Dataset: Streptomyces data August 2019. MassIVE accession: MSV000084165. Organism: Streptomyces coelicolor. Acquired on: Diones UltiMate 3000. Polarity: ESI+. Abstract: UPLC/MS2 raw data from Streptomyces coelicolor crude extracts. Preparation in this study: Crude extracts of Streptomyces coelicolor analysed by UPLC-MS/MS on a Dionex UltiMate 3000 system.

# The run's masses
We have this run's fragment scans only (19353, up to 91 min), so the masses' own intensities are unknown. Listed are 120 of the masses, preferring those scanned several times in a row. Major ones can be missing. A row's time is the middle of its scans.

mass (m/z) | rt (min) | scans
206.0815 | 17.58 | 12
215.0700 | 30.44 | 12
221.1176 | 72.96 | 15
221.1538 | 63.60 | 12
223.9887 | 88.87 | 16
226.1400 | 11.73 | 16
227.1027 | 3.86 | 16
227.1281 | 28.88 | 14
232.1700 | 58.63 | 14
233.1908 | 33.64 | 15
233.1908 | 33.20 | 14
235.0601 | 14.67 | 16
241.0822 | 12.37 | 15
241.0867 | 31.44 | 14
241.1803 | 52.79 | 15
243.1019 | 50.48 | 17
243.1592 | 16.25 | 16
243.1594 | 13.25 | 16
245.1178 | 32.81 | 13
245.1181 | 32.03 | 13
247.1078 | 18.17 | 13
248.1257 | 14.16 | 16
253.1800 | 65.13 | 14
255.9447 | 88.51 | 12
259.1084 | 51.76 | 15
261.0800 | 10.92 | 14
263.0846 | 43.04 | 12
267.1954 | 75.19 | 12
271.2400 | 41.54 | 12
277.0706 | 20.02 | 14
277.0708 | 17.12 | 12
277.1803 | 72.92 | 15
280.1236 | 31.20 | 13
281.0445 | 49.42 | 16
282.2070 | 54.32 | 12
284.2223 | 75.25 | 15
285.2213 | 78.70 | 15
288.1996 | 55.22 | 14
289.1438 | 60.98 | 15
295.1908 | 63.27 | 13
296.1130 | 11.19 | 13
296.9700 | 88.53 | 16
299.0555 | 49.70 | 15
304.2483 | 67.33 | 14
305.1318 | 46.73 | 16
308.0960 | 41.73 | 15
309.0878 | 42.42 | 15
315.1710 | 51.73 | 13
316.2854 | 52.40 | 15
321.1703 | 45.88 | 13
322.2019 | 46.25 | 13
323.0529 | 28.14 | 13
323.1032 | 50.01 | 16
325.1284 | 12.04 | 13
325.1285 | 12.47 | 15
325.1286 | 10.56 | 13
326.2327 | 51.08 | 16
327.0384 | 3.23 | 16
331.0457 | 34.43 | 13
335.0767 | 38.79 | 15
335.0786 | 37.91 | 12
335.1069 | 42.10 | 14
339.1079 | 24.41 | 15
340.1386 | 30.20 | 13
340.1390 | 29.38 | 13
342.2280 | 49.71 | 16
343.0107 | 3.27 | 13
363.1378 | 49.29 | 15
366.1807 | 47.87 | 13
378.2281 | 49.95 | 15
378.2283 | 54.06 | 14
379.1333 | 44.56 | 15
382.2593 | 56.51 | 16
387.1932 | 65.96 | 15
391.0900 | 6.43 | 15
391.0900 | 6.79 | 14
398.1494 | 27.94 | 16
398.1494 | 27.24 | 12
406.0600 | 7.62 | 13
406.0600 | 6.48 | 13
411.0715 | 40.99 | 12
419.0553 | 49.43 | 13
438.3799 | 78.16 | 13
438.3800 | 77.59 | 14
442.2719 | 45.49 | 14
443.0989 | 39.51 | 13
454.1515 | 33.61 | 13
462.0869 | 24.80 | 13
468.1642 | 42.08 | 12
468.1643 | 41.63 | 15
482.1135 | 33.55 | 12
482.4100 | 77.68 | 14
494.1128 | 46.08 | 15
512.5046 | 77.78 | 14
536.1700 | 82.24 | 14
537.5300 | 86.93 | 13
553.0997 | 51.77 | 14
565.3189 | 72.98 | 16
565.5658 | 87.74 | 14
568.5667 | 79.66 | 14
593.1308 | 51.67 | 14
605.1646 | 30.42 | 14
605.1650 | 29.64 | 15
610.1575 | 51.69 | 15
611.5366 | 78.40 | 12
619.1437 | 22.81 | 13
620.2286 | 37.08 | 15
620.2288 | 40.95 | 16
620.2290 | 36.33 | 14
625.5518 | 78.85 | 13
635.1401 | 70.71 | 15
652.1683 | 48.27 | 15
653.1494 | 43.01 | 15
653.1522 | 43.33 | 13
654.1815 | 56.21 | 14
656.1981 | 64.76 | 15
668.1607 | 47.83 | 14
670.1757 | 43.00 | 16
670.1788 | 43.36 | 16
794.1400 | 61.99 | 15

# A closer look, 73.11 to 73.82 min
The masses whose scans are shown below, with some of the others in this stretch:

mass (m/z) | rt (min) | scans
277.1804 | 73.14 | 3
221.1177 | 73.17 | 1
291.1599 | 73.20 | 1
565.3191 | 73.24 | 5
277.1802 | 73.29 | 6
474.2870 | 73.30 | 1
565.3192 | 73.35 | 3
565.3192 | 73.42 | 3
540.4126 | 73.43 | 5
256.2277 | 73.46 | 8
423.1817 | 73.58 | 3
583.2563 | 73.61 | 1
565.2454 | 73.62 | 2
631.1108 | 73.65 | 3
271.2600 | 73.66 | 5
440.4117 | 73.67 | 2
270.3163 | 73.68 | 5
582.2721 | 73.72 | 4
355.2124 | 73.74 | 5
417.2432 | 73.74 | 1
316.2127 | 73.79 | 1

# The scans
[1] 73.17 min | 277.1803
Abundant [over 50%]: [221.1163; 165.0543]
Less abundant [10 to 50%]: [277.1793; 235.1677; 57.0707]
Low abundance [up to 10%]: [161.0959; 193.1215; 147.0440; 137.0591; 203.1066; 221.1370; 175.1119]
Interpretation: [M+H]+ of C17H24O3; best candidate, uncertain: 3,5-Di-tert-butyl-4-hydroxycinnamic acid, (E)-, CC(C)(C)c1cc(C=CC(=O)O)cc(C(C)(C)C)c1O. Likely class: Cinnamic acids and derivatives.
Fragment ions: 57.0707 = C4H9+; 137.0591 = C8H9O2+; 147.0440 = C9H7O2+; 161.0959 = C11H13O+; 165.0543 = C9H9O3+; 175.1119 = C12H15O+; 193.1215 = C12H17O2+; 203.1066 = C13H15O2+; 221.1163 = C13H17O3+; 235.1677 = C15H23O2+; 277.1793 = C17H25O3+ precursor
Candidates for C17H24O3 [M+H]+, with the chance of each: 3,5-Di-tert-butyl-4-hydroxycinnamic acid, (E)-, CC(C)(C)c1cc(C=CC(=O)O)cc(C(C)(C)C)c1O 0.66; 6,8-ditert-butyl-2-hydroxy-2,3-dihydrochromen-4-one, CC(C)(C)c1cc2c(c(C(C)(C)C)c1)OC(O)CC2=O 0.04; none of these 0.30

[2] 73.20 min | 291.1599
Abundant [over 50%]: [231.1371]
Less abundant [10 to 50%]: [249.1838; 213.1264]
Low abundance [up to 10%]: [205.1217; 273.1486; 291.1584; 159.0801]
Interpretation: Ion formula C17H23O4+; adduct and structure open.
Fragment ions: 159.0801 = C11H11O+; 205.1217 = C13H17O2+; 213.1264 = C15H17O+; 231.1371 = C15H19O2+; 273.1486 = C17H21O3+; 291.1584 = C17H23O4+ precursor

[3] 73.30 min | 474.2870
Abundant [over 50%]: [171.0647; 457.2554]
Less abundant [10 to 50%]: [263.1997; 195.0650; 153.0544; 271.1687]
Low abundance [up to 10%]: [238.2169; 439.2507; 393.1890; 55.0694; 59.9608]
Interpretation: Candidate ion formulas, none certain: C27H40NO6+, score 0.22.

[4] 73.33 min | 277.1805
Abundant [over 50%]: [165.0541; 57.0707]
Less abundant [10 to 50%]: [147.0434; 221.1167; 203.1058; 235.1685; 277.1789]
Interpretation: Likely 3,5-Di-tert-butyl-4-hydroxycinnamic acid, (E)-, CC(C)(C)c1cc(C=CC(=O)O)cc(C(C)(C)C)c1O (C17H24O3, [M+H]+). Likely class: Cinnamic acids and derivatives.
Fragment ions: 57.0707 = C4H9+ from *C(C)(C)C; 147.0434 = C9H7O2+ coumaroyl acylium; 165.0541 = C9H9O3+; 203.1058 = C13H15O2+; 221.1167 = C13H17O3+ from *c1cc(C=CC(=O)O)cc(C(C)(C)C)c1O; 235.1685 = C15H23O2+; 277.1789 = C17H25O3+ precursor
Candidates for C17H24O3 [M+H]+, with the chance of each: 3,5-Di-tert-butyl-4-hydroxycinnamic acid, (E)-, CC(C)(C)c1cc(C=CC(=O)O)cc(C(C)(C)C)c1O 0.71; 6,8-ditert-butyl-2-hydroxy-2,3-dihydrochromen-4-one, CC(C)(C)c1cc2c(c(C(C)(C)C)c1)OC(O)CC2=O 0.04; none of these 0.25

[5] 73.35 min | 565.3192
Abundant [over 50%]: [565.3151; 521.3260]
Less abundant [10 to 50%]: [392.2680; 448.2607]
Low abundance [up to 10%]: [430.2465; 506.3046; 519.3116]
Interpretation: Precursor loses CO2 to 521.3260. Candidate ion formulas, none certain: C35H41N4O3+, score 0.09.

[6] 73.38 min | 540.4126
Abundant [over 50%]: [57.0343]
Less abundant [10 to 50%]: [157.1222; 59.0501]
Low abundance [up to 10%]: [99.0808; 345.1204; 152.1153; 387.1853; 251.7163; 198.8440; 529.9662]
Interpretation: Low-mass fragments fit 157.1222 C9H17O2+, 99.0808 C6H11O+, 57.0343 C3H5O+. Candidate ion formulas, none certain: C27H58NO9+, score 0.12.

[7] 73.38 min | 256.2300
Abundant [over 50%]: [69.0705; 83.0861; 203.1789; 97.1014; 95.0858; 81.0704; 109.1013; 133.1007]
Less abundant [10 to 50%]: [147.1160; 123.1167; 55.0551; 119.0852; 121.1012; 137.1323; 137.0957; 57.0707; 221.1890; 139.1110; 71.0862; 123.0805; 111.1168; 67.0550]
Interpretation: Unassigned.

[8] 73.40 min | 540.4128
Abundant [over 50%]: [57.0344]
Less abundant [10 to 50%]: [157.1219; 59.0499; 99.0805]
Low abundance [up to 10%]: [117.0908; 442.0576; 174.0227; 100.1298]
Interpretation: Low-mass fragments fit 99.0805 C6H11O+, 59.0499 C3H7O+.

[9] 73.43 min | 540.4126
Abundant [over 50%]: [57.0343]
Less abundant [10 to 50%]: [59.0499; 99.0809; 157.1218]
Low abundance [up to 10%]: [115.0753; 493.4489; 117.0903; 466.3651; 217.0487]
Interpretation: Ion C27H58NO9+, likely [M+NH4]+ of C27H54O9; structure open. Likely class: Organooxygen compounds.
Fragment ions: 57.0343 = C3H5O+; 59.0499 = C3H7O+; 99.0809 = C6H11O+; 115.0753 = C6H11O2+; 117.0903 = C6H13O2+; 157.1218 = C9H17O2+
Candidates for C27H54O9 [M+NH4]+, with the chance of each: C=CCOCC(C)OCC(C)OCC(C)OCC(C)OCC(C)OCC(C)OCC(C)OCC(C)O (in silico) 0.19; C=CCOC(C)COC(C)COC(C)COC(C)COC(C)COC(C)COC(C)COC(C)CO (in silico) 0.03; none of these 0.78

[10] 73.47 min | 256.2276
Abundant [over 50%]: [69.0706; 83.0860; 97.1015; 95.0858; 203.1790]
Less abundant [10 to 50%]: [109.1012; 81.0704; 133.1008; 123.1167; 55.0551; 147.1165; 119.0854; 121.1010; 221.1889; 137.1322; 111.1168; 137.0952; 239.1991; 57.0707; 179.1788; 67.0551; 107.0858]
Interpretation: Ion formula C15H30NO2+; adduct and structure open.
Fragment ions: 55.0551 = C4H7+; 57.0707 = C4H9+; 67.0551 = C5H7+; 69.0706 = C5H9+; 81.0704 = C6H9+; 83.0860 = C6H11+; 95.0858 = C7H11+; 97.1015 = C7H13+; 107.0858 = C8H11+; 109.1012 = C8H13+; 111.1168 = C8H15+; 119.0854 = C9H11+; 121.1010 = C9H13+; 123.1167 = C9H15+; 133.1008 = C10H13+; 137.0952 = C9H13O+; 137.1322 = C10H17+; 179.1788 = C13H23+; 203.1790 = C15H23+; 221.1889 = C15H25O+; 239.1991 = C15H27O2+

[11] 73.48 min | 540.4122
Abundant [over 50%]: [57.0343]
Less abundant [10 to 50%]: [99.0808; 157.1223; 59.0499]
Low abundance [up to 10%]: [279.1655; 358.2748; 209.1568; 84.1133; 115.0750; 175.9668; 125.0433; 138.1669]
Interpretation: Ion C27H58NO9+, likely [M+NH4]+ of C27H54O9; structure open. Likely class: Organooxygen compounds.
Fragment ions: 57.0343 = C3H5O+; 59.0499 = C3H7O+; 99.0808 = C6H11O+; 115.0750 = C6H11O2+; 125.0433 = C3H9O5+; 157.1223 = C9H17O2+
Candidates for C27H54O9 [M+NH4]+, with the chance of each: C=CCOCC(C)OCC(C)OCC(C)OCC(C)OCC(C)OCC(C)OCC(C)OCC(C)O (in silico) 0.19; C=CCOC(C)COC(C)COC(C)COC(C)COC(C)COC(C)COC(C)COC(C)CO (in silico) 0.03; none of these 0.78

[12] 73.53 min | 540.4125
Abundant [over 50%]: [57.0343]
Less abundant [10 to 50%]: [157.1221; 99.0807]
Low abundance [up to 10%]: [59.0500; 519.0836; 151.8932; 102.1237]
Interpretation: Ion C27H58NO9+, likely [M+NH4]+ of C27H54O9; structure open. Likely class: Organooxygen compounds.
Fragment ions: 57.0343 = C3H5O+; 59.0500 = C3H7O+; 99.0807 = C6H11O+; 157.1221 = C9H17O2+
Candidates for C27H54O9 [M+NH4]+, with the chance of each: C=CCOCC(C)OCC(C)OCC(C)OCC(C)OCC(C)OCC(C)OCC(C)OCC(C)O (in silico) 0.19; C=CCOC(C)COC(C)COC(C)COC(C)COC(C)COC(C)COC(C)COC(C)CO (in silico) 0.03; none of these 0.78

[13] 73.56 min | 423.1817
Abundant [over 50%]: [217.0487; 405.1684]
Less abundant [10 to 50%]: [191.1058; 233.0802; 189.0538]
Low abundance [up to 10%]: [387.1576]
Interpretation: Ion formula C25H27O6+; adduct and structure open.
Fragment ions: 189.0538 = C11H9O3+; 191.1058 = C12H15O2+; 217.0487 = C12H9O4+; 233.0802 = C13H13O4+; 387.1576 = C25H23O4+; 405.1684 = C25H25O5+

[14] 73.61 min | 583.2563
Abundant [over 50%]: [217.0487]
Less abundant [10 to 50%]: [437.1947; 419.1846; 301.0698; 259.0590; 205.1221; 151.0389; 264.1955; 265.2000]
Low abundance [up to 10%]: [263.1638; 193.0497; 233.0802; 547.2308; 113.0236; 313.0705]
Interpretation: Low-mass fragments fit 113.0236 C5H5O3+. Candidate ion formulas, none certain: C32H39O10+, score 0.17.

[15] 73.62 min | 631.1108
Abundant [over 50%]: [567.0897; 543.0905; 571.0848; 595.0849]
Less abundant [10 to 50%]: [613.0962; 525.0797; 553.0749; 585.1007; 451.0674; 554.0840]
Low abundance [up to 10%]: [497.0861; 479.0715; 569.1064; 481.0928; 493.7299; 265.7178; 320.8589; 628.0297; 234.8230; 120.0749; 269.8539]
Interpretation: Candidate ion formulas, none certain: C32H23O14+, score 0.70; C20H27N2O21+, score 0.23. The first would be C32H22O14 as [M+H]+. Under C32H23O14+: assigned ions: 613.0962 C32H21O13+, 595.0849 C32H19O12+, 585.1007 C31H21O12+, 571.0848 C30H19O12+, 569.1064 C31H21O11+, 567.0897 C31H19O11+, 553.0749 C30H17O11+, 543.0905 C29H19O11+, 525.0797 C29H17O10+, 497.0861 C28H17O9+, 481.0928 C28H17O8+, 451.0674 C23H15O10+.

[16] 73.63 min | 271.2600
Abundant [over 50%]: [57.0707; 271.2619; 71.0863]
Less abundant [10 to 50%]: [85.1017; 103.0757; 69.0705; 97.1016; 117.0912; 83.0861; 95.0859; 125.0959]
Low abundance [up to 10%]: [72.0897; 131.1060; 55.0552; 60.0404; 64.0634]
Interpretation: Low-mass fragments fit 71.0863 C5H11+, 69.0705 C5H9+, 57.0707 C4H9+.

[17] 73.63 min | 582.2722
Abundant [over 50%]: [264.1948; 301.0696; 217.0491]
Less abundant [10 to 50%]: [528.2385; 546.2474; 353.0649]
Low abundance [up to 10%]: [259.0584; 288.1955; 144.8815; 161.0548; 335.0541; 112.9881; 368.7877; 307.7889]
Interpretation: Precursor loses 3 H2O to 528.2385. Candidate ion formulas, none certain: C32H40NO9+, score 0.14.

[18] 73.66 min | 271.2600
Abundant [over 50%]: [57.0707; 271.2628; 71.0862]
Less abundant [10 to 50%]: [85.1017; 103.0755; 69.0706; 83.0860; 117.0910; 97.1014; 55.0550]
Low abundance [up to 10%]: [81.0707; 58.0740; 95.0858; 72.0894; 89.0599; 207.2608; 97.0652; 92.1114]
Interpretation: Low-mass fragments fit 71.0862 C5H11+, 69.0706 C5H9+, 57.0707 C4H9+, 55.0550 C4H7+.

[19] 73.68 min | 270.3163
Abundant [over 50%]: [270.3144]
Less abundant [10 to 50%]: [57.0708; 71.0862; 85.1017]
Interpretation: Ion formula probably C18H40N+. This scan alone may not settle the call.
Fragment ions: 57.0708 = C4H9+; 71.0862 = C5H11+; 85.1017 = C6H13+; 270.3144 = C18H40N+ precursor

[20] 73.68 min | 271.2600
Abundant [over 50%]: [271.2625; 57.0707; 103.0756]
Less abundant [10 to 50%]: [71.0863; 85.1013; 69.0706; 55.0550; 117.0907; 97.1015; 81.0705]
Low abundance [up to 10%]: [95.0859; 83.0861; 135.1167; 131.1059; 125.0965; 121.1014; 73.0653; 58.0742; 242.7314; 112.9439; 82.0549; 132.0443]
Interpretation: Low-mass fragments fit 71.0863 C5H11+, 69.0706 C5H9+, 57.0707 C4H9+, 55.0550 C4H7+.

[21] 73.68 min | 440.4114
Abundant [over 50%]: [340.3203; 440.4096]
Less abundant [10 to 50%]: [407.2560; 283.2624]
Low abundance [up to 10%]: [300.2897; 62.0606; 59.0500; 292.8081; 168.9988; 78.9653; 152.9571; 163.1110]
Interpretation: Ion C27H54NO3+, likely [M+H]+ of C27H53NO3; structure open.
Fragment ions: 59.0500 = C3H7O+; 62.0606 = C2H8NO+; 163.1110 = C11H15O+; 283.2624 = C18H35O2+; 300.2897 = C18H38NO2+; 340.3203 = C21H42NO2+; 440.4096 = C27H54NO3+ precursor
Candidates for C27H53NO3 [M+H]+, with the chance of each: CCCCCCCCCCCCCCCC(=O)OCCN1C(C)(C)CC(O)CC1(C)C (in silico) 0.22; none of these 0.78

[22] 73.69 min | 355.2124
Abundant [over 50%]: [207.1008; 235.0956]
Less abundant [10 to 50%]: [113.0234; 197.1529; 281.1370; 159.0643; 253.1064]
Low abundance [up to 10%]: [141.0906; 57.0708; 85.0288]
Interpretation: Ion formula probably C19H31O6+.
Fragment ions: 57.0708 = C4H9+; 85.0288 = C4H5O2+; 113.0234 = C5H5O3+; 141.0906 = C8H13O2+; 159.0643 = C7H11O4+; 197.1529 = C12H21O2+; 207.1008 = C12H15O3+; 253.1064 = C13H17O5+; 281.1370 = C15H21O5+

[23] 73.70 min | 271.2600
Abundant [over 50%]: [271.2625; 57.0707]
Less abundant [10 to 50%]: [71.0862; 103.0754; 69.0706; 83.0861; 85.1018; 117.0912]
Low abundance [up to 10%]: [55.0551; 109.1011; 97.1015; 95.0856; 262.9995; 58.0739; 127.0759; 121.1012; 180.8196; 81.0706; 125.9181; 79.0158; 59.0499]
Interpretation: Low-mass fragments fit 71.0862 C5H11+, 69.0706 C5H9+, 59.0499 C3H7O+, 57.0707 C4H9+.

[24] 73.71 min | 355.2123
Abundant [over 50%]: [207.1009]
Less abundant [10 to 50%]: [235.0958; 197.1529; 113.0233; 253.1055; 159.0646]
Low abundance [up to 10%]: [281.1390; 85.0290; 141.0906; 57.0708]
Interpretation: Ion formula probably C19H31O6+.
Fragment ions: 57.0708 = C4H9+; 85.0290 = C4H5O2+; 113.0233 = C5H5O3+; 141.0906 = C8H13O2+; 159.0646 = C7H11O4+; 197.1529 = C12H21O2+; 207.1009 = C12H15O3+; 253.1055 = C13H17O5+; 281.1390 = C15H21O5+

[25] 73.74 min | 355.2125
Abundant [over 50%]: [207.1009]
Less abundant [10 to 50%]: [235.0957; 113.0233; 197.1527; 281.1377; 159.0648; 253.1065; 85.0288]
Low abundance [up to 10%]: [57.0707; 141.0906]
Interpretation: Ion formula probably C19H31O6+.
Fragment ions: 57.0707 = C4H9+; 85.0288 = C4H5O2+; 113.0233 = C5H5O3+; 141.0906 = C8H13O2+; 159.0648 = C7H11O4+; 197.1527 = C12H21O2+; 207.1009 = C12H15O3+; 253.1065 = C13H17O5+; 281.1377 = C15H21O5+

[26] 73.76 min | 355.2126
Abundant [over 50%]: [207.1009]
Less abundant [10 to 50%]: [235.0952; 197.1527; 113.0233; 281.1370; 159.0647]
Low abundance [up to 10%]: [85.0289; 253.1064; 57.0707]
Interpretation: Ion formula probably C19H31O6+.
Fragment ions: 57.0707 = C4H9+; 85.0289 = C4H5O2+; 113.0233 = C5H5O3+; 159.0647 = C7H11O4+; 197.1527 = C12H21O2+; 207.1009 = C12H15O3+; 253.1064 = C13H17O5+; 281.1370 = C15H21O5+

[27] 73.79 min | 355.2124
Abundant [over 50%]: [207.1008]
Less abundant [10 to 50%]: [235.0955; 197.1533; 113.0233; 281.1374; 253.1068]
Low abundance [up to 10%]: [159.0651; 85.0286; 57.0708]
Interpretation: Ion formula probably C19H31O6+.
Fragment ions: 57.0708 = C4H9+; 85.0286 = C4H5O2+; 113.0233 = C5H5O3+; 159.0651 = C7H11O4+; 197.1533 = C12H21O2+; 207.1008 = C12H15O3+; 253.1068 = C13H17O5+; 281.1374 = C15H21O5+

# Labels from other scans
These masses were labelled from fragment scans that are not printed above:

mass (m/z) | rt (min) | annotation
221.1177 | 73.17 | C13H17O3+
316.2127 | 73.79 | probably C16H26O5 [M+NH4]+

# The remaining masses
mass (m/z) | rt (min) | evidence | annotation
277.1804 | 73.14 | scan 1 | tentatively 3,5-Di-tert-butyl-4-hydroxycinnamic acid, (E)-, C17H24O3 [M+H]+, usually a lab contaminant
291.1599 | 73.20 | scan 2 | C17H23O4+
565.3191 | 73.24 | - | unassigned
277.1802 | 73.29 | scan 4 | likely 3,5-Di-tert-butyl-4-hydroxycinnamic acid, (E)-, C17H24O3 [M+H]+, usually a lab contaminant
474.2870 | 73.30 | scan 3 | unassigned
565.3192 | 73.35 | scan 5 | unassigned
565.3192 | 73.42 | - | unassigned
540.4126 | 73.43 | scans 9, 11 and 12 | probably C27H54O9 [M+NH4]+
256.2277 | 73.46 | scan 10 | C15H30NO2+
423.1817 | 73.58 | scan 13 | C25H27O6+
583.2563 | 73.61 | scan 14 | unassigned
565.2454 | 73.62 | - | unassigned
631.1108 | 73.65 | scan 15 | unassigned
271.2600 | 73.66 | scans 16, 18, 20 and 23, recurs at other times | unassigned (perhaps background, or a peak's tail)
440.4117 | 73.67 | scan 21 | probably C27H53NO3 [M+H]+
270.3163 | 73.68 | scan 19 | tentatively C18H40N+
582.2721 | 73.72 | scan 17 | unassigned
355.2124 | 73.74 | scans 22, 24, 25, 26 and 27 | tentatively C19H31O6+
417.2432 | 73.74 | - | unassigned